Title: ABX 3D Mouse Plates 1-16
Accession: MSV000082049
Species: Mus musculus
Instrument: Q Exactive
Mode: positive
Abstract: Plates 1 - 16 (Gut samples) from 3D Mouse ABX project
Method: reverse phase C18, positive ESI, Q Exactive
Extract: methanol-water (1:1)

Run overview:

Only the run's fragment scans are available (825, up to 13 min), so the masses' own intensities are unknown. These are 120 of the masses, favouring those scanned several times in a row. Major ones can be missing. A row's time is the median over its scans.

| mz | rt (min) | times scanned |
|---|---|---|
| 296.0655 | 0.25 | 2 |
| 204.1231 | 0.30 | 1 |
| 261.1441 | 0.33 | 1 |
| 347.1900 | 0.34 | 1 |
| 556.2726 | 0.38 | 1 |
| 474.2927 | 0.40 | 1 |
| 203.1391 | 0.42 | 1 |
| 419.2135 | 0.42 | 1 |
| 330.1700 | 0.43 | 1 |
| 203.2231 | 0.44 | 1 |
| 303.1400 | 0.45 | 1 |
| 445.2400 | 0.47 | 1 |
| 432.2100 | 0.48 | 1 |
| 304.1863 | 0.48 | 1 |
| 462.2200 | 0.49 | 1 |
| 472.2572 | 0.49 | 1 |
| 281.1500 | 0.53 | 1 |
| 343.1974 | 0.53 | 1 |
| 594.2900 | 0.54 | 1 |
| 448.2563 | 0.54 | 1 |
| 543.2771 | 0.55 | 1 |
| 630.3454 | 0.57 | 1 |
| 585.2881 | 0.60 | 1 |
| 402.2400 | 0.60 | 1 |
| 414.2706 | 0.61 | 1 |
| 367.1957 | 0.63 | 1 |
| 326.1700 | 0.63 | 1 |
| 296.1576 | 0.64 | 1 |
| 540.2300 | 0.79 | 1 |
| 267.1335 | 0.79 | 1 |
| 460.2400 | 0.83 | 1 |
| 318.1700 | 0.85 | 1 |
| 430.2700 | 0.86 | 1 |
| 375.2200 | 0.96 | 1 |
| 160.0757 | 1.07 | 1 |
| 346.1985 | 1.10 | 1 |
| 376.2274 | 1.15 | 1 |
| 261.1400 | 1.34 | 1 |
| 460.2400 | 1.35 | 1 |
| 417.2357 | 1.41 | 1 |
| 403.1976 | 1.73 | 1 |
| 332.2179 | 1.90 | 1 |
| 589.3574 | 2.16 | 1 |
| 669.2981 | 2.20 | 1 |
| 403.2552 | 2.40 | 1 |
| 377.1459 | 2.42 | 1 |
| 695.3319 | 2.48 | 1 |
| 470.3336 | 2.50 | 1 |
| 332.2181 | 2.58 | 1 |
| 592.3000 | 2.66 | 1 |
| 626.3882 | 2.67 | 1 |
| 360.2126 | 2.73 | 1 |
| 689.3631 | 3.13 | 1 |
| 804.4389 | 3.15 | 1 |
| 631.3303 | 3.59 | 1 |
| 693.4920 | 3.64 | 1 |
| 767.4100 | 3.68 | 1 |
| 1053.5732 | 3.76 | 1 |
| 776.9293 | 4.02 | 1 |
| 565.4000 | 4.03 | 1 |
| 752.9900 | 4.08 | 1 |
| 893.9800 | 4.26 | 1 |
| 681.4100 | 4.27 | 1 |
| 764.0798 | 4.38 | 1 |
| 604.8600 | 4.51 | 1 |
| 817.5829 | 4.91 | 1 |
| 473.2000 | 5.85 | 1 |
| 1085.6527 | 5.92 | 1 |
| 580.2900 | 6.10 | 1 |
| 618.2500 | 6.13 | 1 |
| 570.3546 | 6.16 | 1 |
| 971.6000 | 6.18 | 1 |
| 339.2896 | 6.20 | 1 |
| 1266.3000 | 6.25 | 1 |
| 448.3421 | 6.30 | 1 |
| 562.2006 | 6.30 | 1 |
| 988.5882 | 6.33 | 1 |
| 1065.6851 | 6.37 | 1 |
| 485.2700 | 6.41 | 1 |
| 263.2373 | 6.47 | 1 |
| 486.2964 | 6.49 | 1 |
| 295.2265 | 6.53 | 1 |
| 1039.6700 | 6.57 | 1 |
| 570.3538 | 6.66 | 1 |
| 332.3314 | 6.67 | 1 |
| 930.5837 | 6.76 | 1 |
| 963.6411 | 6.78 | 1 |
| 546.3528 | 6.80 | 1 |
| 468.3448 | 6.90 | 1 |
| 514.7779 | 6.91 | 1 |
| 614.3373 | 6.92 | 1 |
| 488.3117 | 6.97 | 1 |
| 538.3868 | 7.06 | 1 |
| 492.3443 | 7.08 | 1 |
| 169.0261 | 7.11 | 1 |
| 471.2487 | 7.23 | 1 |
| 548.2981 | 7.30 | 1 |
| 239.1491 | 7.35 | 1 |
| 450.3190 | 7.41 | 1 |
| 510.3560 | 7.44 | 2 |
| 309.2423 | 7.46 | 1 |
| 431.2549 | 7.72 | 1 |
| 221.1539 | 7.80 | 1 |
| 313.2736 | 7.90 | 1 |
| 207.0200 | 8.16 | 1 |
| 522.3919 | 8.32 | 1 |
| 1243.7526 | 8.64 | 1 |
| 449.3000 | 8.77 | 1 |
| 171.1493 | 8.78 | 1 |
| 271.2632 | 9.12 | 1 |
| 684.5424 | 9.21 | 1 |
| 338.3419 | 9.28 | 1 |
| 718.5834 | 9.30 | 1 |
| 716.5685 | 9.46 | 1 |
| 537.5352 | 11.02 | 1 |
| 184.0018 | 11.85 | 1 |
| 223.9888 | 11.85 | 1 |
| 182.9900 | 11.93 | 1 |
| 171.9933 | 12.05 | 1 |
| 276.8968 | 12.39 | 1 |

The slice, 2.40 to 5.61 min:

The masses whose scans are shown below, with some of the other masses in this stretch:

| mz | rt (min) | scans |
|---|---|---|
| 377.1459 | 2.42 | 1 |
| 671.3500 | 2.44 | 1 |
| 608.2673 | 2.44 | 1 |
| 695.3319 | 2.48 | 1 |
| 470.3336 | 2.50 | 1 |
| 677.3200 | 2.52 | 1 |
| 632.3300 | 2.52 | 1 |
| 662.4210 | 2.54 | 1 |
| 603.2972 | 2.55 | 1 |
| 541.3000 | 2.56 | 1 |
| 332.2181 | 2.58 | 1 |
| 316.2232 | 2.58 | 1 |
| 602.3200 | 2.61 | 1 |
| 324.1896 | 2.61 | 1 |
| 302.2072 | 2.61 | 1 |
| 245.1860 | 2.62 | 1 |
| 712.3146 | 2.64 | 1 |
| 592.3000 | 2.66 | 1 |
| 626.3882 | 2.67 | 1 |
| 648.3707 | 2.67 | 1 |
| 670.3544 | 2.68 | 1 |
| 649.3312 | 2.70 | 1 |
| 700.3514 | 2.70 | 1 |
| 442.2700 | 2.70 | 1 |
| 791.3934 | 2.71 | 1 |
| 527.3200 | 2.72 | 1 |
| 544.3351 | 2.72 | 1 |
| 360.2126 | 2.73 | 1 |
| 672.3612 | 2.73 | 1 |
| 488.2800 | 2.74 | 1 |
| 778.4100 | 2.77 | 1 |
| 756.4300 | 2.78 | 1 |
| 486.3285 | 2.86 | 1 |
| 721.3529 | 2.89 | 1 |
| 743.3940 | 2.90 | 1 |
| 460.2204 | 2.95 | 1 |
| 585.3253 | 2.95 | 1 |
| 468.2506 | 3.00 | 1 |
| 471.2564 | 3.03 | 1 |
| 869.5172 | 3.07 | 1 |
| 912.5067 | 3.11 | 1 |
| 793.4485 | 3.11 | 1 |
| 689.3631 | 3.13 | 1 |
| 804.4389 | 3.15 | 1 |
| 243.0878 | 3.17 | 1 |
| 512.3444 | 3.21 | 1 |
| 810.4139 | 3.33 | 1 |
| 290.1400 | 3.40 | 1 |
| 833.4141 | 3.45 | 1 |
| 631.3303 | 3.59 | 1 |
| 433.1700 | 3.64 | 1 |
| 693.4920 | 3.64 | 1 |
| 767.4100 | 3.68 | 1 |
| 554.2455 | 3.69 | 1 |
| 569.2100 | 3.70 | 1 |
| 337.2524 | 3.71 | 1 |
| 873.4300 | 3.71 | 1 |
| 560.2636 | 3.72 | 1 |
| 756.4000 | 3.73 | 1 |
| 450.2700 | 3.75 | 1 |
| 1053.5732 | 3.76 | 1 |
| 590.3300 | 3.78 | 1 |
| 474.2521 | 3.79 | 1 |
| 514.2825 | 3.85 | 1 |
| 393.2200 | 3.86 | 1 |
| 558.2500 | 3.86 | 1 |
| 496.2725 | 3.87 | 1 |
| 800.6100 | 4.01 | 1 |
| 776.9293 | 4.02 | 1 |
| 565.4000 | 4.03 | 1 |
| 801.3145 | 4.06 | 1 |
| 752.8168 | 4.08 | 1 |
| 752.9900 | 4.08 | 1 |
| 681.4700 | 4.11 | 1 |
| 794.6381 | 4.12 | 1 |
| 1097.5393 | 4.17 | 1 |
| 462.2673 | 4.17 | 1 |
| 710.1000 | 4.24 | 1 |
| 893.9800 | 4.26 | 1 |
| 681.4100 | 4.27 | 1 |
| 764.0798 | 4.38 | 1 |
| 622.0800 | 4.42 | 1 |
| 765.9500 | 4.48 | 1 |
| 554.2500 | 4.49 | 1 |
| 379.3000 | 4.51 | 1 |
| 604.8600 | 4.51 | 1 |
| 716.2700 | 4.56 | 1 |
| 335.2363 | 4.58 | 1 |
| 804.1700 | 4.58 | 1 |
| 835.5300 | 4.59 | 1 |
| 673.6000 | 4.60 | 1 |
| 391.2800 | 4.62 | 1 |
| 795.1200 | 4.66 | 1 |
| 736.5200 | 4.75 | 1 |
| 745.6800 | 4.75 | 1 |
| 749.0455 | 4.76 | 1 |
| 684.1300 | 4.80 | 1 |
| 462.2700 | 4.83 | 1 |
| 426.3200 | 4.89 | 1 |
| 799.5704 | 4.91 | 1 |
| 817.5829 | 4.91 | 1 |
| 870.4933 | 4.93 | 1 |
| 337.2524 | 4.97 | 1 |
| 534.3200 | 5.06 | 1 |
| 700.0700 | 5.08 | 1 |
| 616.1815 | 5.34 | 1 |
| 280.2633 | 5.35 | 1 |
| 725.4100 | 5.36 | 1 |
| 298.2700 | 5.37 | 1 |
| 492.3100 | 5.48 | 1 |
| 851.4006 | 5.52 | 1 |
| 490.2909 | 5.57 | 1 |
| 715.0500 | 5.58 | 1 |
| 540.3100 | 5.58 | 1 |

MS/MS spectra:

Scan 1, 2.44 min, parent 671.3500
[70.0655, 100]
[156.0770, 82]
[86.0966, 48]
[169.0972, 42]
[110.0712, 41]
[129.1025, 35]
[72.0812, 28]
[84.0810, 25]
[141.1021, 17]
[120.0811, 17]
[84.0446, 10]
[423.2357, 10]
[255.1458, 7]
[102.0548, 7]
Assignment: Likely formula C32H46N8O8 ([M+H]+, ion C32H47N8O8+). Estimated probability 0.89.
Possible structures for C32H46N8O8 [M+H]+ (probability):
  0.11 CC(NC(=O)C1CCCN1C(=O)C(Cc1ccccc1)NC(=O)C(N)C(C)O)C(=O)NC(C(=O)NC(Cc1cnc[nH]1)C(=O)O)C(C)C (in silico)
  0.04 CC(NC(=O)C1CCCN1C(=O)C(NC(=O)C(N)Cc1ccccc1)C(C)O)C(=O)NC(C(=O)NC(Cc1cnc[nH]1)C(=O)O)C(C)C (in silico)
  0.85 not listed
Peaks:
  70.0655 C4H8N+
  72.0812 C4H10N+
  84.0446 C4H6NO+
  84.0810 C5H10N+
  86.0966 C5H12N+
  102.0548 C4H8NO2+
  110.0712 C5H8N3+
  120.0811 C8H10N+
  129.1025 C6H13N2O+
  141.1021 C7H13N2O+
  156.0770 C6H10N3O2+
  169.0972 C8H13N2O2+
  255.1458 C11H19N4O3+
  423.2357 C19H31N6O5+

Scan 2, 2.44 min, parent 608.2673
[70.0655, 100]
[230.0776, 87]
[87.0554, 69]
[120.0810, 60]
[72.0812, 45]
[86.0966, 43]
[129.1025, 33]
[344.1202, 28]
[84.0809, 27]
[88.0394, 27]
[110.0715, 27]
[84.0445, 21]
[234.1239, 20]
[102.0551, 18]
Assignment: Fragments with one fitting formula: 129.1025 C6H13N2O+, 120.0810 C8H10N+, 110.0715 C5H8N3+, 102.0551 C4H8NO2+, 88.0394 C3H6NO2+, 87.0554 C3H7N2O+, 86.0966 C5H12N+, 84.0809 C5H10N+, 84.0445 C4H6NO+, 72.0812 C4H10N+, 70.0655 C4H8N+. Ranked ion formulas (unconfirmed): C25H42N3O14+, score 0.08.

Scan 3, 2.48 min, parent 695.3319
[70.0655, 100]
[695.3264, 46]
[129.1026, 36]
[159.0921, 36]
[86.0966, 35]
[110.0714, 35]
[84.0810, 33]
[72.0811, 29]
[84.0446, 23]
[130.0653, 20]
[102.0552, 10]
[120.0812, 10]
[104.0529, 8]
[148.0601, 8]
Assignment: Tentative composition C28H48N8NaO11+. Another ion of the same compound would help confirm this. Estimated probability 0.54.
Peaks:
  70.0655 C4H8N+
  72.0811 C4H10N+
  84.0446 C4H6NO+
  84.0810 C5H10N+
  86.0966 C5H12N+
  102.0552 C4H8NO2+
  110.0714 C5H8N3+
  120.0812 C8H10N+
  129.1026 C6H13N2O+
  130.0653 C9H8N+
  159.0921 C10H11N2+
  695.3264 C28H48N8NaO11+ precursor

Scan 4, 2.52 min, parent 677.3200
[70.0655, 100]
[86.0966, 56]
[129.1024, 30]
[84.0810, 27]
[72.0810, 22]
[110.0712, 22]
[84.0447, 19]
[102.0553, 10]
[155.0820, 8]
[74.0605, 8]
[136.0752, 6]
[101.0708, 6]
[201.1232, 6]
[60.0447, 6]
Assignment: Tentative composition C28H46N8NaO10+. Another ion of the same compound would help confirm this. Estimated probability 0.51.
Peaks:
  60.0447 C2H6NO+
  70.0655 C4H8N+
  72.0810 C4H10N+
  74.0605 C3H8NO+
  84.0447 C4H6NO+
  84.0810 C5H10N+
  86.0966 C5H12N+
  101.0708 C4H9N2O+
  102.0553 C4H8NO2+
  110.0712 C5H8N3+
  129.1024 C6H13N2O+
  136.0752 C8H10NO+
  155.0820 C7H11N2O2+
  201.1232 C9H17N2O3+

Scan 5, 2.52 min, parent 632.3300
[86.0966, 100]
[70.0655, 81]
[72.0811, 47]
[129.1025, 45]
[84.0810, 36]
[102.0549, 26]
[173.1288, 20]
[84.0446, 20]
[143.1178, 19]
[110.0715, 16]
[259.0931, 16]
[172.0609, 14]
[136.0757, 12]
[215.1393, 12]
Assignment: Fragments with one fitting formula: 173.1288 C8H17N2O2+, 143.1178 C7H15N2O+, 136.0757 C8H10NO+, 129.1025 C6H13N2O+, 110.0715 C5H8N3+, 102.0549 C4H8NO2+, 86.0966 C5H12N+, 84.0810 C5H10N+, 84.0446 C4H6NO+, 72.0811 C4H10N+, 70.0655 C4H8N+.

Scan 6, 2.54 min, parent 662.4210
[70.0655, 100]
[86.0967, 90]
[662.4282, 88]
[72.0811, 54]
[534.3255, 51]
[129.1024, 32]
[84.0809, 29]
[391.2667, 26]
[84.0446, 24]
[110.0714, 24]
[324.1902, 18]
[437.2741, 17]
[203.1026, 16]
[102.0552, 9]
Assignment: Fragments with one fitting formula: 129.1024 C6H13N2O+, 110.0714 C5H8N3+, 102.0552 C4H8NO2+, 86.0967 C5H12N+, 84.0809 C5H10N+, 84.0446 C4H6NO+, 72.0811 C4H10N+, 70.0655 C4H8N+.

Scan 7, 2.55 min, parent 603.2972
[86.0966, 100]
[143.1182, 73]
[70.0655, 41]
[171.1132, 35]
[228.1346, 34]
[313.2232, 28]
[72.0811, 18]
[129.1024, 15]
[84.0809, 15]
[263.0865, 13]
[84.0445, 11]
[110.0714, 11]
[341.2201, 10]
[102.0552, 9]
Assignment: Tentative composition C25H43N6O11+. Estimated probability 0.71.
Peaks:
  70.0655 C4H8N+
  72.0811 C4H10N+
  84.0445 C4H6NO+
  84.0809 C5H10N+
  86.0966 C5H12N+
  102.0552 C4H8NO2+
  110.0714 C5H8N3+
  129.1024 C6H13N2O+
  143.1182 C7H15N2O+
  171.1132 C8H15N2O2+
  228.1346 C10H18N3O3+
  263.0865 C21H11+
  313.2232 C15H29N4O3+

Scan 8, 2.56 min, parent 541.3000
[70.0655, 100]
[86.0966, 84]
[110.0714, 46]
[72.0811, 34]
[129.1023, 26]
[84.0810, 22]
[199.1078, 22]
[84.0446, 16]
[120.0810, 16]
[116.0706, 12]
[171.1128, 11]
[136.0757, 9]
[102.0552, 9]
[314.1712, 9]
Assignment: Tentative composition C24H41N6O8+. This scan alone may not settle the call. Estimated probability 0.73.
Peaks:
  70.0655 C4H8N+
  72.0811 C4H10N+
  84.0446 C4H6NO+
  84.0810 C5H10N+
  86.0966 C5H12N+
  102.0552 C4H8NO2+
  110.0714 C5H8N3+
  116.0706 C5H10NO2+
  120.0810 C8H10N+
  129.1023 C6H13N2O+
  136.0757 C8H10NO+
  171.1128 C8H15N2O2+
  199.1078 C9H15N2O3+
  314.1712 C14H24N3O5+

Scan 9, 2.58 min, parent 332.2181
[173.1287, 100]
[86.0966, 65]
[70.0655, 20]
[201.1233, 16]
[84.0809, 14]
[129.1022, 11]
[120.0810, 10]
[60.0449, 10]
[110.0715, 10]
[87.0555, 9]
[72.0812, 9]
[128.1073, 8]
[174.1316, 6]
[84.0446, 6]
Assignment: Likely formula C15H29N3O5 ([M+H]+, ion C15H30N3O5+). Estimated probability 0.96. Likely class: Carboxylic acids and derivatives.
Possible structures for C15H29N3O5 [M+H]+ (probability):
  0.16 Ser-Ile-Ile, CCC(C)C(NC(=O)C(NC(=O)C(N)CO)C(C)CC)C(=O)O
  0.10 Ser-Ile-Leu, CCC(C)C(NC(=O)C(N)CO)C(=O)NC(CC(C)C)C(=O)O
  0.04 Ser-Leu-Leu, CC(C)CC(NC(=O)C(CC(C)C)NC(=O)C(N)CO)C(=O)O
  0.04 Ser-Leu-Ile, CCC(C)C(NC(=O)C(CC(C)C)NC(=O)C(N)CO)C(=O)O
  0.66 not listed
Peaks:
  60.0449 C2H6NO+
  70.0655 C4H8N+
  72.0812 C4H10N+
  84.0446 C4H6NO+
  84.0809 C5H10N+
  86.0966 C5H12N+
  87.0555 C3H7N2O+
  110.0715 C5H8N3+
  120.0810 C8H10N+
  128.1073 C7H14NO+
  129.1022 C6H13N2O+
  173.1287 C8H17N2O2+
  201.1233 C9H17N2O3+

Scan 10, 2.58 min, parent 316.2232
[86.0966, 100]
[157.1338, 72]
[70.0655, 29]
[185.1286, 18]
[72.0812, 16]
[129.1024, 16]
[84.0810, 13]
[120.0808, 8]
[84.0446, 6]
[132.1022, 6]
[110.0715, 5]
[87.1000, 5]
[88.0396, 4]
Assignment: Tentatively Ala-Leu-Ile, CCC(C)C(NC(=O)C(CC(C)C)NC(=O)C(C)N)C(=O)O or a related isomer (C15H29N3O4, [M+H]+). Estimated probability 0.51.
Peaks:
  70.0655 C4H8N+
  72.0812 C4H10N+
  84.0446 C4H6NO+
  84.0810 C5H10N+
  86.0966 C5H12N+
  88.0396 C3H6NO2+
  110.0715 C5H8N3+
  120.0808 C8H10N+
  129.1024 C6H13N2O+
  132.1022 C6H14NO2+
  157.1338 C8H17N2O+
  185.1286 C9H17N2O2+

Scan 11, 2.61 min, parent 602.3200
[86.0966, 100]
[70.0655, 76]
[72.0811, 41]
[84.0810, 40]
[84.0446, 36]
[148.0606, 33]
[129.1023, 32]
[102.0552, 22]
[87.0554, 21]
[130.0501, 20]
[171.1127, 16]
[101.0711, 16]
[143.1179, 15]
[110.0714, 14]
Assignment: Fragments with one fitting formula: 148.0606 C5H10NO4+, 143.1179 C7H15N2O+, 130.0501 C5H8NO3+, 129.1023 C6H13N2O+, 110.0714 C5H8N3+, 102.0552 C4H8NO2+, 101.0711 C4H9N2O+, 87.0554 C3H7N2O+, 86.0966 C5H12N+, 84.0810 C5H10N+, 84.0446 C4H6NO+, 72.0811 C4H10N+, 70.0655 C4H8N+.

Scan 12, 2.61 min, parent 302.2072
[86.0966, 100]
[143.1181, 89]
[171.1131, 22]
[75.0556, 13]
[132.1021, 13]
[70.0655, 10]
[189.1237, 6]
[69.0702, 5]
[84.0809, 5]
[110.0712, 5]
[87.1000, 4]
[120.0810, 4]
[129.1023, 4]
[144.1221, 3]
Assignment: Likely formula C14H27N3O4 ([M+H]+, ion C14H28N3O4+). Estimated probability 0.99.
Possible structures for C14H27N3O4 [M+H]+ (probability):
  0.17 Gly-Ile-Ile, CCC(C)C(NC(=O)C(NC(=O)CN)C(C)CC)C(=O)O
  0.05 Gly-Leu-Ile, CCC(C)C(NC(=O)C(CC(C)C)NC(=O)CN)C(=O)O
  0.04 Gly-Ile-Leu, CCC(C)C(NC(=O)CN)C(=O)NC(CC(C)C)C(=O)O
  0.74 not listed
Peaks:
  69.0702 C5H9+
  70.0655 C4H8N+
  75.0556 C2H7N2O+
  84.0809 C5H10N+
  86.0966 C5H12N+
  110.0712 C5H8N3+
  132.1021 C6H14NO2+
  143.1181 C7H15N2O+
  171.1131 C8H15N2O2+
  189.1237 C8H17N2O3+

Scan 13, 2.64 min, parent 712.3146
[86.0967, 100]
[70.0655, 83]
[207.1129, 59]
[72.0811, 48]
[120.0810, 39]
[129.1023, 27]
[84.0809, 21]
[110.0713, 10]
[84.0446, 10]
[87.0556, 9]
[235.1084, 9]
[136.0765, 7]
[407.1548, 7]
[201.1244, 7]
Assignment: Fragments with one fitting formula: 136.0765 C8H10NO+, 129.1023 C6H13N2O+, 120.0810 C8H10N+, 110.0713 C5H8N3+, 87.0556 C3H7N2O+, 86.0967 C5H12N+, 84.0809 C5H10N+, 84.0446 C4H6NO+, 72.0811 C4H10N+, 70.0655 C4H8N+.

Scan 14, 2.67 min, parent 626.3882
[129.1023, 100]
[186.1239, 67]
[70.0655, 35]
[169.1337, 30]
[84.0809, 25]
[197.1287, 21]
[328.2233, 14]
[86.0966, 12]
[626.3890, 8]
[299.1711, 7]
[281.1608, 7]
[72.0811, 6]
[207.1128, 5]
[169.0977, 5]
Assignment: Likely formula C29H51N7O8 ([M+H]+, ion C29H52N7O8+). Estimated probability 0.74.
Peaks:
  70.0655 C4H8N+
  72.0811 C4H10N+
  84.0809 C5H10N+
  86.0966 C5H12N+
  129.1023 C6H13N2O+
  169.0977 C8H13N2O2+
  169.1337 C9H17N2O+
  186.1239 C8H16N3O2+
  197.1287 C10H17N2O2+
  207.1128 C11H15N2O2+
  328.2233 C16H30N3O4+
  626.3890 C29H52N7O8+ precursor

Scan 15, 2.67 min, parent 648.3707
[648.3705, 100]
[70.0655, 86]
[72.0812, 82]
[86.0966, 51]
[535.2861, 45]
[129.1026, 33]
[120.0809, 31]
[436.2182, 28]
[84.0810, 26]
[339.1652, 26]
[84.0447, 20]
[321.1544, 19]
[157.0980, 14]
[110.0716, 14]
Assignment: Comes out with scan 14, and the two masses fit one molecule, C29H51N7O8, as [M+H]+ there and [M+Na]+ here. So this ion is probably C29H51N7NaO8+.
Peaks:
  70.0655 C4H8N+
  72.0812 C4H10N+
  84.0447 C4H6NO+
  84.0810 C5H10N+
  86.0966 C5H12N+
  110.0716 C5H8N3+
  120.0809 C8H10N+
  129.1026 C6H13N2O+
  157.0980 C7H13N2O2+
  339.1652 C13H24N4NaO5+
  648.3705 C29H51N7NaO8+ precursor

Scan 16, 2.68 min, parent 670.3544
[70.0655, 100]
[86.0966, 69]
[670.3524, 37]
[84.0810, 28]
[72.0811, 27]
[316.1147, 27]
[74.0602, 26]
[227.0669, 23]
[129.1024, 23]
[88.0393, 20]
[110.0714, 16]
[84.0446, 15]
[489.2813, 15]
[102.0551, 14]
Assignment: Appears at about the same time as scan 14, and together they fit one molecule, C29H51N7O8, as [M+H]+ there and [M+2Na-H]+ here. From this scan alone: Fragments with one fitting formula: 129.1024 C6H13N2O+, 110.0714 C5H8N3+, 102.0551 C4H8NO2+, 88.0393 C3H6NO2+, 86.0966 C5H12N+, 84.0810 C5H10N+, 84.0446 C4H6NO+, 74.0602 C3H8NO+, 72.0811 C4H10N+, 70.0655 C4H8N+.

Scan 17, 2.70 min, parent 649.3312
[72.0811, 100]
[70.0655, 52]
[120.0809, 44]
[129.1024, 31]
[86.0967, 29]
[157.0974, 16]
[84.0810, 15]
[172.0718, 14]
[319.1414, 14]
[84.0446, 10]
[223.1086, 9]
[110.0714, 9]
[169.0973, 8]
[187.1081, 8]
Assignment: Likely formula C29H44N8O9 ([M+H]+, ion C29H45N8O9+). Estimated probability 0.84.
Peaks:
  70.0655 C4H8N+
  72.0811 C4H10N+
  84.0446 C4H6NO+
  84.0810 C5H10N+
  86.0967 C5H12N+
  110.0714 C5H8N3+
  120.0809 C8H10N+
  129.1024 C6H13N2O+
  157.0974 C7H13N2O2+
  169.0973 C8H13N2O2+
  172.0718 C6H10N3O3+
  187.1081 C8H15N2O3+
  223.1086 C11H15N2O3+

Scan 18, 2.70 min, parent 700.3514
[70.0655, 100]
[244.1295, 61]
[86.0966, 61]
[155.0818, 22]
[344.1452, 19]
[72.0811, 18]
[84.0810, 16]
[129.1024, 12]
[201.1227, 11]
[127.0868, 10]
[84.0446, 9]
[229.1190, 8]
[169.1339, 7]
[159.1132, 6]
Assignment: Tentative composition C30H50N7O12+. Estimated probability 0.90.
Peaks:
  70.0655 C4H8N+
  72.0811 C4H10N+
  84.0446 C4H6NO+
  84.0810 C5H10N+
  86.0966 C5H12N+
  127.0868 C6H11N2O+
  129.1024 C6H13N2O+
  155.0818 C7H11N2O2+
  159.1132 C7H15N2O2+
  169.1339 C9H17N2O+
  201.1227 C9H17N2O3+
  244.1295 C10H18N3O4+

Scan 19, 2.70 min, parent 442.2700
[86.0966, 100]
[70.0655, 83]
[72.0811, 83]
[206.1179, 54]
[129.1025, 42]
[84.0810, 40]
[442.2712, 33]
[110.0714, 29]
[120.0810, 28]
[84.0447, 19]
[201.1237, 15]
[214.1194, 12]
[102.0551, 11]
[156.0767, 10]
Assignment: Likely formula C25H35N3O4 ([M+H]+, ion C25H36N3O4+). Estimated probability 0.81. Likely class: Phenols.
Possible structures for C25H35N3O4 [M+H]+ (probability):
  0.09 NCCCCN(CCCNC(=O)CCc1ccc(O)cc1)C(=O)CCc1ccc(O)cc1 (in silico)
  0.05 O=C(CCc1ccc(O)cc1)NCCCCNCCCNC(=O)CCc1ccc(O)cc1 (in silico)
  0.86 not listed
Peaks:
  70.0655 C4H8N+
  72.0811 C4H10N+
  84.0447 C4H6NO+
  84.0810 C5H10N+
  86.0966 C5H12N+
  102.0551 C4H8NO2+
  110.0714 C5H8N3+
  120.0810 C8H10N+
  129.1025 C6H13N2O+
  156.0767 C6H10N3O2+
  201.1237 C9H17N2O3+
  206.1179 C12H16NO2+
  214.1194 C9H16N3O3+
  442.2712 C25H36N3O4+ precursor

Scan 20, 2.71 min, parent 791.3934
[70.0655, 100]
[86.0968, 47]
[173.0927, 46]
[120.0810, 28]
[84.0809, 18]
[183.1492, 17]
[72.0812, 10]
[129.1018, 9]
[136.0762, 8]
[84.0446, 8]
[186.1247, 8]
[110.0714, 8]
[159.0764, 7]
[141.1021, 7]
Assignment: Likely formula C36H54N8O12 ([M+H]+, ion C36H55N8O12+). Estimated probability 0.76. Likely class: Polypeptides. This scan alone may not settle the call.
Peaks:
  70.0655 C4H8N+
  72.0812 C4H10N+
  84.0446 C4H6NO+
  84.0809 C5H10N+
  86.0968 C5H12N+
  110.0714 C5H8N3+
  120.0810 C8H10N+
  129.1018 C6H13N2O+
  136.0762 C8H10NO+
  141.1021 C7H13N2O+
  159.0764 C6H11N2O3+
  173.0927 C7H13N2O3+
  183.1492 C10H19N2O+
  186.1247 C8H16N3O2+

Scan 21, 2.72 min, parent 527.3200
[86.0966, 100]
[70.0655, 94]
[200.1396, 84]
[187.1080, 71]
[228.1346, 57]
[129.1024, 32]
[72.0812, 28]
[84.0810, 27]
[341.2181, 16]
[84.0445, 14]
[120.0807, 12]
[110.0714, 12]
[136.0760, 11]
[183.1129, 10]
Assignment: Likely formula C24H42N6O7 ([M+H]+, ion C24H43N6O7+). Estimated probability 0.79.
Peaks:
  70.0655 C4H8N+
  72.0812 C4H10N+
  84.0445 C4H6NO+
  84.0810 C5H10N+
  86.0966 C5H12N+
  110.0714 C5H8N3+
  120.0807 C8H10N+
  129.1024 C6H13N2O+
  136.0760 C8H10NO+
  183.1129 C9H15N2O2+
  187.1080 C8H15N2O3+
  200.1396 C9H18N3O2+
  228.1346 C10H18N3O3+
  341.2181 C16H29N4O4+

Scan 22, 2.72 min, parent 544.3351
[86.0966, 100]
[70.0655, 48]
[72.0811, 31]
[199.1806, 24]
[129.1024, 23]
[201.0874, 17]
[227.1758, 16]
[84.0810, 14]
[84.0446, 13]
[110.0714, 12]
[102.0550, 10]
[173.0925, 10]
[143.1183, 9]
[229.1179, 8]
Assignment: Likely formula C25H45N5O8 ([M+H]+, ion C25H46N5O8+). Estimated probability 0.89.
Peaks:
  70.0655 C4H8N+
  72.0811 C4H10N+
  84.0446 C4H6NO+
  84.0810 C5H10N+
  86.0966 C5H12N+
  102.0550 C4H8NO2+
  110.0714 C5H8N3+
  129.1024 C6H13N2O+
  143.1183 C7H15N2O+
  173.0925 C7H13N2O3+
  199.1806 C11H23N2O+
  201.0874 C8H13N2O4+
  227.1758 C12H23N2O2+
  229.1179 C10H17N2O4+

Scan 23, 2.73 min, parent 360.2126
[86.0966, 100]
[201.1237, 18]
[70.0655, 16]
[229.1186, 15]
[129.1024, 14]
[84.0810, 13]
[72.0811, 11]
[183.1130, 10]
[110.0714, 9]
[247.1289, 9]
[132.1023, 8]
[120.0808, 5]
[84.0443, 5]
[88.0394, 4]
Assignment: Likely formula C16H29N3O6 ([M+H]+, ion C16H30N3O6+). Estimated probability 0.97.
Possible structures for C16H29N3O6 [M+H]+ (probability):
  0.13 Ile-Asp-Ile, CCC(C)C(N)C(=O)NC(CC(=O)O)C(=O)NC(C(=O)O)C(C)CC
  0.08 Leu-Asp-Ile, CCC(C)C(NC(=O)C(CC(=O)O)NC(=O)C(N)CC(C)C)C(=O)O
  0.06 Ile-Asp-Leu, CCC(C)C(N)C(=O)NC(CC(=O)O)C(=O)NC(CC(C)C)C(=O)O
  0.06 Leu-Asp-Leu, CC(C)CC(N)C(=O)NC(CC(=O)O)C(=O)NC(CC(C)C)C(=O)O
  0.67 not listed
Peaks:
  70.0655 C4H8N+
  72.0811 C4H10N+
  84.0443 C4H6NO+
  84.0810 C5H10N+
  86.0966 C5H12N+
  88.0394 C3H6NO2+
  110.0714 C5H8N3+
  120.0808 C8H10N+
  129.1024 C6H13N2O+
  132.1023 C6H14NO2+
  183.1130 C9H15N2O2+
  201.1237 C9H17N2O3+
  229.1186 C10H17N2O4+
  247.1289 C10H19N2O5+

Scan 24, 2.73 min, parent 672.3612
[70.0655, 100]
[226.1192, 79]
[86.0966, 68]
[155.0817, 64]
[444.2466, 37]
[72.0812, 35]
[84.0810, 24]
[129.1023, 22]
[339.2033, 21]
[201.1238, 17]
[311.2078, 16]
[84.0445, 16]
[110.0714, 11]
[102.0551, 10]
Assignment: Fragments with one fitting formula: 155.0817 C7H11N2O2+, 129.1023 C6H13N2O+, 110.0714 C5H8N3+, 102.0551 C4H8NO2+, 86.0966 C5H12N+, 84.0810 C5H10N+, 84.0445 C4H6NO+, 72.0812 C4H10N+, 70.0655 C4H8N+.

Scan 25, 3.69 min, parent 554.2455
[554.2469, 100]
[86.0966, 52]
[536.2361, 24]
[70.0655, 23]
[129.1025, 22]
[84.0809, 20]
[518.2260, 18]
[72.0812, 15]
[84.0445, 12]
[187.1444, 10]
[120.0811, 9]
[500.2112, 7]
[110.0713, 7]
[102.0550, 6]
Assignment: Mass differences fit H2O to 536.2361, 2 H2O to 518.2260. Fragments with one fitting formula: 129.1025 C6H13N2O+, 120.0811 C8H10N+, 110.0713 C5H8N3+, 102.0550 C4H8NO2+, 86.0966 C5H12N+, 84.0809 C5H10N+, 84.0445 C4H6NO+, 72.0812 C4H10N+, 70.0655 C4H8N+. Ranked ion formulas (unconfirmed): C24H36N5O10+, score 0.18.

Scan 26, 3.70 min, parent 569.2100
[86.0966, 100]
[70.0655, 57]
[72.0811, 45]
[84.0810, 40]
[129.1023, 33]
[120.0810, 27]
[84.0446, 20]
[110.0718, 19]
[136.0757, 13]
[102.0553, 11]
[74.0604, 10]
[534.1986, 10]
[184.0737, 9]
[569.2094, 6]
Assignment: Fragments with one fitting formula: 136.0757 C8H10NO+, 129.1023 C6H13N2O+, 120.0810 C8H10N+, 102.0553 C4H8NO2+, 86.0966 C5H12N+, 84.0810 C5H10N+, 84.0446 C4H6NO+, 74.0604 C3H8NO+, 72.0811 C4H10N+, 70.0655 C4H8N+. Ranked ion formulas (unconfirmed): C27H34N2NaO10+, score 0.24; C24H33N4O12+, score 0.16.

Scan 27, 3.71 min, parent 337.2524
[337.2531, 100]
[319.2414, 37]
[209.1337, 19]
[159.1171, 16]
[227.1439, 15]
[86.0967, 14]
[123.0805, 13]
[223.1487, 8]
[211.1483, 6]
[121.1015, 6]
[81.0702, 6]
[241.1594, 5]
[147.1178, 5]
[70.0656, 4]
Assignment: Mass differences fit H2O to 319.2414. Fragments with one fitting formula: 159.1171 C12H15+, 123.0805 C8H11O+, 121.1015 C9H13+, 86.0967 C5H12N+, 81.0702 C6H9+, 70.0656 C4H8N+.

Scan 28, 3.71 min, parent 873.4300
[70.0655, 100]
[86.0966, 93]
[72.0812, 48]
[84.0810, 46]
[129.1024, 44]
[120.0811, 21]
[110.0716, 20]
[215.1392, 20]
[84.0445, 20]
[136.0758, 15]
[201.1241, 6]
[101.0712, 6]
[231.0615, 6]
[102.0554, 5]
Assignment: Fragments with one fitting formula: 136.0758 C8H10NO+, 129.1024 C6H13N2O+, 120.0811 C8H10N+, 110.0716 C5H8N3+, 102.0554 C4H8NO2+, 101.0712 C4H9N2O+, 86.0966 C5H12N+, 84.0810 C5H10N+, 84.0445 C4H6NO+, 72.0812 C4H10N+, 70.0655 C4H8N+.

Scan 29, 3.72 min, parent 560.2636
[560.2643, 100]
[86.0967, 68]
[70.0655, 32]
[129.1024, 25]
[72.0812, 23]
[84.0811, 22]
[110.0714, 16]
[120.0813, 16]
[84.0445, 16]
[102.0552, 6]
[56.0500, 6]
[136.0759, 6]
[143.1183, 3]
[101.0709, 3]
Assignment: Fragments with one fitting formula: 136.0759 C8H10NO+, 129.1024 C6H13N2O+, 120.0813 C8H10N+, 110.0714 C5H8N3+, 102.0552 C4H8NO2+, 86.0967 C5H12N+, 84.0811 C5H10N+, 84.0445 C4H6NO+, 72.0812 C4H10N+, 70.0655 C4H8N+, 56.0500 C3H6N+.

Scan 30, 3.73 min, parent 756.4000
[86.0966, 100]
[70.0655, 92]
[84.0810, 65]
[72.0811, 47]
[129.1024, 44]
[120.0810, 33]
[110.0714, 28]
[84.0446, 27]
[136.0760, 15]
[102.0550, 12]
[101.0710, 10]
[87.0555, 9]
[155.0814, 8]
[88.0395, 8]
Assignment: Fragments with one fitting formula: 155.0814 C7H11N2O2+, 136.0760 C8H10NO+, 129.1024 C6H13N2O+, 120.0810 C8H10N+, 110.0714 C5H8N3+, 102.0550 C4H8NO2+, 101.0710 C4H9N2O+, 88.0395 C3H6NO2+, 87.0555 C3H7N2O+, 86.0966 C5H12N+, 84.0810 C5H10N+, 84.0446 C4H6NO+, 72.0811 C4H10N+, 70.0655 C4H8N+.

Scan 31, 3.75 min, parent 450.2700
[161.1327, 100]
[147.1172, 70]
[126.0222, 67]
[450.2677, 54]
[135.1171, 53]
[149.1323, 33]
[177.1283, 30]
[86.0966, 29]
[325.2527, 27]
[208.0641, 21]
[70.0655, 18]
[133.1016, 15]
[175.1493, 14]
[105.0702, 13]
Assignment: Tentatively CC(CC(=O)NCCS(=O)(=O)O)C1CCC2C3C(O)CC4CC(O)CCC4(C)C3CCC12C or a related isomer (C25H43NO6S, [M+H-2H2O]+). Estimated probability 0.67. Likely class: Steroids and steroid derivatives.
Peaks:
  70.0655 C4H8N+
  86.0966 C5H12N+
  105.0702 C8H9+
  126.0222 C2H8NO3S+
  133.1016 C10H13+
  135.1171 C10H15+
  147.1172 C11H15+
  149.1323 C11H17+
  161.1327 C12H17+
  175.1493 C13H19+
  177.1283 C12H17O+
  208.0641 C7H14NO4S+
  325.2527 C23H33O+
  450.2677 C25H40NO4S+ precursor

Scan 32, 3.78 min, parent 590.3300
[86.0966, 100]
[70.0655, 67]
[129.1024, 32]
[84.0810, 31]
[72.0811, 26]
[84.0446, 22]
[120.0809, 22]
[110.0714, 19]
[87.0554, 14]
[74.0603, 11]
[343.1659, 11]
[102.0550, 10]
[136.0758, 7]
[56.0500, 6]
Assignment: Fragments with one fitting formula: 136.0758 C8H10NO+, 129.1024 C6H13N2O+, 120.0809 C8H10N+, 110.0714 C5H8N3+, 102.0550 C4H8NO2+, 87.0554 C3H7N2O+, 86.0966 C5H12N+, 84.0810 C5H10N+, 84.0446 C4H6NO+, 74.0603 C3H8NO+, 72.0811 C4H10N+, 70.0655 C4H8N+, 56.0500 C3H6N+.

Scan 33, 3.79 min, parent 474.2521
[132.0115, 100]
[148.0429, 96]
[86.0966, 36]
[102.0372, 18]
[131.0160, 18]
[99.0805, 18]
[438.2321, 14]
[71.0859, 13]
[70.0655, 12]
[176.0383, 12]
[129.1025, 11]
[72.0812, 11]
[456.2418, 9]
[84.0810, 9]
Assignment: Likely formula C23H39NO7S ([M+H]+, ion C23H40NO7S+). Estimated probability 0.83.
Peaks:
  70.0655 C4H8N+
  71.0859 C5H11+
  72.0812 C4H10N+
  84.0810 C5H10N+
  86.0966 C5H12N+
  99.0805 C6H11O+
  102.0372 C4H8NS+
  131.0160 C5H7O2S+
  132.0115 C4H6NO2S+
  148.0429 C5H10NO2S+
  176.0383 C6H10NO3S+
  438.2321 C23H36NO5S+ (loss of 2 H2O)
  456.2418 C23H38NO6S+ (loss of H2O)

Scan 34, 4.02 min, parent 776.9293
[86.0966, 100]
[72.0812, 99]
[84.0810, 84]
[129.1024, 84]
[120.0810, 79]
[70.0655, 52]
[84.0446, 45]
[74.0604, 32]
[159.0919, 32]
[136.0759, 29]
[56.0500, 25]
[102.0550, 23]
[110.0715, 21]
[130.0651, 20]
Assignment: Fragments with one fitting formula: 159.0919 C10H11N2+, 136.0759 C8H10NO+, 130.0651 C9H8N+, 129.1024 C6H13N2O+, 120.0810 C8H10N+, 110.0715 C5H8N3+, 102.0550 C4H8NO2+, 86.0966 C5H12N+, 84.0810 C5H10N+, 84.0446 C4H6NO+, 74.0604 C3H8NO+, 72.0812 C4H10N+, 70.0655 C4H8N+, 56.0500 C3H6N+.

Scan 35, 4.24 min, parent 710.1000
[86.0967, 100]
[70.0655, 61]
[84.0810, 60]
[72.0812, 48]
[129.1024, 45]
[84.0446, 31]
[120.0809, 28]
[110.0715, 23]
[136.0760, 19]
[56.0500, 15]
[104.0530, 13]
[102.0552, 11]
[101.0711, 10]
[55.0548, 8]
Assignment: Fragments with one fitting formula: 136.0760 C8H10NO+, 129.1024 C6H13N2O+, 120.0809 C8H10N+, 110.0715 C5H8N3+, 102.0552 C4H8NO2+, 101.0711 C4H9N2O+, 86.0967 C5H12N+, 84.0810 C5H10N+, 84.0446 C4H6NO+, 72.0812 C4H10N+, 70.0655 C4H8N+, 56.0500 C3H6N+, 55.0548 C4H7+. Ranked ion formulas (unconfirmed): C20H28N3O25+, score 0.11.

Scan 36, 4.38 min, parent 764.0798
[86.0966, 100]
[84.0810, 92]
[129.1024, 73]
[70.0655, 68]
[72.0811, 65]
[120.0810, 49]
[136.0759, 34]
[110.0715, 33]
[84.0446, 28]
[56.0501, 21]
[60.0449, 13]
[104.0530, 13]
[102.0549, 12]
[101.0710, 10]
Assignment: Fragments with one fitting formula: 136.0759 C8H10NO+, 129.1024 C6H13N2O+, 120.0810 C8H10N+, 110.0715 C5H8N3+, 102.0549 C4H8NO2+, 101.0710 C4H9N2O+, 86.0966 C5H12N+, 84.0810 C5H10N+, 84.0446 C4H6NO+, 72.0811 C4H10N+, 70.0655 C4H8N+, 60.0449 C2H6NO+, 56.0501 C3H6N+.

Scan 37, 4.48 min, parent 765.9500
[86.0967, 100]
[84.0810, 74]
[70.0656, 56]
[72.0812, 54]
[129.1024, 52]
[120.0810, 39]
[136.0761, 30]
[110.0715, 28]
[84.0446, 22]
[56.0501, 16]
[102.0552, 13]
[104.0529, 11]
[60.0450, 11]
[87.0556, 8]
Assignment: Fragments with one fitting formula: 136.0761 C8H10NO+, 129.1024 C6H13N2O+, 120.0810 C8H10N+, 110.0715 C5H8N3+, 102.0552 C4H8NO2+, 87.0556 C3H7N2O+, 86.0967 C5H12N+, 84.0810 C5H10N+, 84.0446 C4H6NO+, 72.0812 C4H10N+, 70.0656 C4H8N+, 60.0450 C2H6NO+, 56.0501 C3H6N+.

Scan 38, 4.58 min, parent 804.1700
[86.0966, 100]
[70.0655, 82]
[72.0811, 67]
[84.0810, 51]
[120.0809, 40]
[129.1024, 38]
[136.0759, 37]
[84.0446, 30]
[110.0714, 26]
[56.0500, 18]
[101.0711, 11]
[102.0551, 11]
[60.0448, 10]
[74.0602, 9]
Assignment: Fragments with one fitting formula: 136.0759 C8H10NO+, 129.1024 C6H13N2O+, 120.0809 C8H10N+, 110.0714 C5H8N3+, 102.0551 C4H8NO2+, 101.0711 C4H9N2O+, 86.0966 C5H12N+, 84.0810 C5H10N+, 84.0446 C4H6NO+, 74.0602 C3H8NO+, 72.0811 C4H10N+, 70.0655 C4H8N+, 60.0448 C2H6NO+, 56.0500 C3H6N+.

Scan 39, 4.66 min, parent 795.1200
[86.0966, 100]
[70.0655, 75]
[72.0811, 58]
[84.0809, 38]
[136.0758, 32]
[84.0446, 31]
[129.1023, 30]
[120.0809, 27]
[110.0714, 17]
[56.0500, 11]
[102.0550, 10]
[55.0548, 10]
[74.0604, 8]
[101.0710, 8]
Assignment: Fragments with one fitting formula: 136.0758 C8H10NO+, 129.1023 C6H13N2O+, 120.0809 C8H10N+, 110.0714 C5H8N3+, 102.0550 C4H8NO2+, 101.0710 C4H9N2O+, 86.0966 C5H12N+, 84.0809 C5H10N+, 84.0446 C4H6NO+, 74.0604 C3H8NO+, 72.0811 C4H10N+, 70.0655 C4H8N+, 56.0500 C3H6N+, 55.0548 C4H7+.

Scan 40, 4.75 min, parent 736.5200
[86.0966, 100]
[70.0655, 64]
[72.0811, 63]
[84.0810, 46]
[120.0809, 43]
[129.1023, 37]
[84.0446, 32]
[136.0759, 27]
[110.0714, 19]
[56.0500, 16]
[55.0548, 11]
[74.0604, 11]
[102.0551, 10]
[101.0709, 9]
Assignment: Fragments with one fitting formula: 136.0759 C8H10NO+, 129.1023 C6H13N2O+, 120.0809 C8H10N+, 110.0714 C5H8N3+, 102.0551 C4H8NO2+, 101.0709 C4H9N2O+, 86.0966 C5H12N+, 84.0810 C5H10N+, 84.0446 C4H6NO+, 74.0604 C3H8NO+, 72.0811 C4H10N+, 70.0655 C4H8N+, 56.0500 C3H6N+, 55.0548 C4H7+.

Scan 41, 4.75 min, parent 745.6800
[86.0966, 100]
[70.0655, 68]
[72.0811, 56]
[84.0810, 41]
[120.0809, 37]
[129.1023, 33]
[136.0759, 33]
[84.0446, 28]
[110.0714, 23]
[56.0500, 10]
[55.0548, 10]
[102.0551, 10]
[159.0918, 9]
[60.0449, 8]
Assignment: Fragments with one fitting formula: 159.0918 C10H11N2+, 136.0759 C8H10NO+, 129.1023 C6H13N2O+, 120.0809 C8H10N+, 110.0714 C5H8N3+, 102.0551 C4H8NO2+, 86.0966 C5H12N+, 84.0810 C5H10N+, 84.0446 C4H6NO+, 72.0811 C4H10N+, 70.0655 C4H8N+, 60.0449 C2H6NO+, 56.0500 C3H6N+, 55.0548 C4H7+. Ranked ion formulas (unconfirmed): C47H89N2O4+, score 0.20.

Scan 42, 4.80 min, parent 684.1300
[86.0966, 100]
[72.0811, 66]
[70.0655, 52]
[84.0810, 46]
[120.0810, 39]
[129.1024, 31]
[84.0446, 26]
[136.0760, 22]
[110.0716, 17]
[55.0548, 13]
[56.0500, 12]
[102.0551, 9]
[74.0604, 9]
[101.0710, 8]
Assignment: Fragments with one fitting formula: 136.0760 C8H10NO+, 129.1024 C6H13N2O+, 120.0810 C8H10N+, 110.0716 C5H8N3+, 102.0551 C4H8NO2+, 101.0710 C4H9N2O+, 86.0966 C5H12N+, 84.0810 C5H10N+, 84.0446 C4H6NO+, 74.0604 C3H8NO+, 72.0811 C4H10N+, 70.0655 C4H8N+, 56.0500 C3H6N+, 55.0548 C4H7+.

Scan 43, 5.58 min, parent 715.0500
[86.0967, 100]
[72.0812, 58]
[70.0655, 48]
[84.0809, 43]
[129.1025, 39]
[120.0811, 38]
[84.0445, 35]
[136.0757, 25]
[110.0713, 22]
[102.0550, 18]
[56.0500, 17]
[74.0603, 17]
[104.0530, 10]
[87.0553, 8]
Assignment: Fragments with one fitting formula: 136.0757 C8H10NO+, 129.1025 C6H13N2O+, 120.0811 C8H10N+, 110.0713 C5H8N3+, 102.0550 C4H8NO2+, 87.0553 C3H7N2O+, 86.0967 C5H12N+, 84.0809 C5H10N+, 84.0445 C4H6NO+, 74.0603 C3H8NO+, 72.0812 C4H10N+, 70.0655 C4H8N+, 56.0500 C3H6N+.

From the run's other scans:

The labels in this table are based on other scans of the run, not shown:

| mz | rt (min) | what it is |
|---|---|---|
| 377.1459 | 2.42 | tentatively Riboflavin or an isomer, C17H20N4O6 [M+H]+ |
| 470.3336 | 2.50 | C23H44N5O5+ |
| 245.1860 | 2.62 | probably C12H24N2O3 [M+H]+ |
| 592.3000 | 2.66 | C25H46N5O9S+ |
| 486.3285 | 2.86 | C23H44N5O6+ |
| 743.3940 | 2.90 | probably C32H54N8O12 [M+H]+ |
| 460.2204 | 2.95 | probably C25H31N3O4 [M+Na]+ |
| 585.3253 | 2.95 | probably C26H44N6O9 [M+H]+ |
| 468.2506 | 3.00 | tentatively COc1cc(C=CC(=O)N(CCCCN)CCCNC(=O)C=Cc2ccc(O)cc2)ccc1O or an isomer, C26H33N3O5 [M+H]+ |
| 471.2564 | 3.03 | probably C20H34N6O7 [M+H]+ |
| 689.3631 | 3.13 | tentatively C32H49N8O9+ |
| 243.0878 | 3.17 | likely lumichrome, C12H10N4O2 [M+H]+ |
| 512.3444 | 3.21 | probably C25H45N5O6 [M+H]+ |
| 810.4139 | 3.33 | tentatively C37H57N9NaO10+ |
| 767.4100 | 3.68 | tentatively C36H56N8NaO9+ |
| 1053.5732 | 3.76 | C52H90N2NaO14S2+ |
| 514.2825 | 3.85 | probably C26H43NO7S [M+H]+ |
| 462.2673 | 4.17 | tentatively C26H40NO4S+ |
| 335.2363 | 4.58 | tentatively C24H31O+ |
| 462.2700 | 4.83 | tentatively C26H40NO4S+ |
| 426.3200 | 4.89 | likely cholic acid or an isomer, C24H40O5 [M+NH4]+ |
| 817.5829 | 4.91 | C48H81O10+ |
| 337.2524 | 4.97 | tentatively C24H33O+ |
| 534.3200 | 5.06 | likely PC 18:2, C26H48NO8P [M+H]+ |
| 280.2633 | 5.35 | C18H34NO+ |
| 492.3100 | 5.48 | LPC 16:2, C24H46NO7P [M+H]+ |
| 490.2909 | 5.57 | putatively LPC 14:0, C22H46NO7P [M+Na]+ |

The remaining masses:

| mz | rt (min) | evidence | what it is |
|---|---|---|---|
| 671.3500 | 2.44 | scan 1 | probably C32H46N8O8 [M+H]+ |
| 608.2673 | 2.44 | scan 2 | no label |
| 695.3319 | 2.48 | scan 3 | tentatively C28H48N8NaO11+ |
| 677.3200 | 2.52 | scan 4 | tentatively C28H46N8NaO10+ |
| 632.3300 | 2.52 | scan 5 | no label |
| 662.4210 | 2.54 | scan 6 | no label |
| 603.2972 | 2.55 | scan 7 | tentatively C25H43N6O11+ |
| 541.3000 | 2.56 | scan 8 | tentatively C24H41N6O8+ |
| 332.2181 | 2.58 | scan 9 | probably C15H29N3O5 [M+H]+ |
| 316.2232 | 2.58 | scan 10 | tentatively Ala-Leu-Ile or an isomer, C15H29N3O4 [M+H]+ |
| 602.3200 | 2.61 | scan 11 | no label |
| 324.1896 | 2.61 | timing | probably [M+Na]+ of the molecule that gives 302.2072 (C14H27N3O4) |
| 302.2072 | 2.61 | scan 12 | probably C14H27N3O4 [M+H]+ |
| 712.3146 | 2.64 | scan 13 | no label |
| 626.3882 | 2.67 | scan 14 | probably C29H51N7O8 [M+H]+ |
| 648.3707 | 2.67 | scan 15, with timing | probably [M+Na]+ of the molecule that gives 626.3882 (C29H51N7O8) |
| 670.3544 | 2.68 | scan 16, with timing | probably [M+2Na-H]+ of the molecule that gives 626.3882 (C29H51N7O8) |
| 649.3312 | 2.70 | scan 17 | probably C29H44N8O9 [M+H]+ |
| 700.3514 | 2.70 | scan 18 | tentatively C30H50N7O12+ |
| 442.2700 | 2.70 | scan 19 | probably C25H35N3O4 [M+H]+ |
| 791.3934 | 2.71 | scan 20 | probably C36H54N8O12 [M+H]+ |
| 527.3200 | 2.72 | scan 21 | probably C24H42N6O7 [M+H]+ |
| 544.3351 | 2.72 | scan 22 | probably C25H45N5O8 [M+H]+ |
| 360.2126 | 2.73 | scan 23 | probably C16H29N3O6 [M+H]+ |
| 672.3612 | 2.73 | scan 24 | no label |
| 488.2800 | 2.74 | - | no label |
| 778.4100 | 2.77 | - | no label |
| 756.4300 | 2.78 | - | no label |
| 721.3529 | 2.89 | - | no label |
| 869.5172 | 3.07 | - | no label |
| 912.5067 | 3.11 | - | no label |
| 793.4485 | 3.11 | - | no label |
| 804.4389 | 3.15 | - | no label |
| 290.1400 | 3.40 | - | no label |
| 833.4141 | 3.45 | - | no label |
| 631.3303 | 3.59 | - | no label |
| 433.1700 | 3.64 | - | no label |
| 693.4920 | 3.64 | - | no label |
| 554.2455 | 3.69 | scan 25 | no label |
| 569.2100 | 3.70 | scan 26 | no label |
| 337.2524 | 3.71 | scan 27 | no label |
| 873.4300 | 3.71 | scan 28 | no label |
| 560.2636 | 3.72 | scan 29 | no label |
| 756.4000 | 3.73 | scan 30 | no label |
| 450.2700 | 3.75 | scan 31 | tentatively CC(CC(=O)NCCS(=O)(=O)O)C1CCC2C3C(O)CC4CC(O)CCC4(C)C3CCC12C or an isomer, C25H43NO6S [M+H-2H2O]+ |
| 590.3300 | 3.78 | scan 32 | no label |
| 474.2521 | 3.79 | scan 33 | probably C23H39NO7S [M+H]+ |
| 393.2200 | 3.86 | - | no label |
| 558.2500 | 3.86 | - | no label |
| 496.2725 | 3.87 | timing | probably [M+H-H2O]+ of the molecule that gives 514.2825 (C26H43NO7S) |
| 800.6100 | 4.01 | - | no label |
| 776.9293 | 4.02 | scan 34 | no label |
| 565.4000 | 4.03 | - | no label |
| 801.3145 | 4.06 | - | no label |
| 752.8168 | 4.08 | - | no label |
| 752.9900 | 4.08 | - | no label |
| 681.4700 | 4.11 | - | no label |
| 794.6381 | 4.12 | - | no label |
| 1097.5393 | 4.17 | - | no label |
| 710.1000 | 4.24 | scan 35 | no label |
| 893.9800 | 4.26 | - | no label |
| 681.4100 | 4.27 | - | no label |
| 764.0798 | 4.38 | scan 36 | no label |
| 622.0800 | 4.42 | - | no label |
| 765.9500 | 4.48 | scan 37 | no label |
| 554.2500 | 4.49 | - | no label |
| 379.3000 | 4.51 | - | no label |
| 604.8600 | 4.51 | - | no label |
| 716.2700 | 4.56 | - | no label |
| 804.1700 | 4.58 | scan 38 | no label |
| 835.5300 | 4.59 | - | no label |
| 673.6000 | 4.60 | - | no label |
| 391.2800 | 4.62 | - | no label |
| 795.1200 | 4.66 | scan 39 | no label |
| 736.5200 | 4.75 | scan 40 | no label |
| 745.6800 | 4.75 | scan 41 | no label |
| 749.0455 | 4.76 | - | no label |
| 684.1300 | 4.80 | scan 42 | no label |
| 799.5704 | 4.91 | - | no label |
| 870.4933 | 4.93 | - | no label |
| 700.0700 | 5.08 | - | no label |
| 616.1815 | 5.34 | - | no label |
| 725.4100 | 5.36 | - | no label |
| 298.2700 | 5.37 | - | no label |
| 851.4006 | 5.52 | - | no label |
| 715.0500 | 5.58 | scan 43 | no label |
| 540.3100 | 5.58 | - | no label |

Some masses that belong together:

- At 2.61 min, 2 masses probably come from one molecule, C14H27N3O4: 302.2072 [M+H]+ and 324.1896 [M+Na]+.
- At 2.67 min, 3 masses probably come from one molecule, C29H51N7O8: 626.3882 [M+H]+, 648.3707 [M+Na]+ and 670.3544 [M+2Na-H]+.
- At 3.85 min, 2 masses probably come from one molecule, C26H43NO7S: 514.2825 [M+H]+ and 496.2725 [M+H-H2O]+.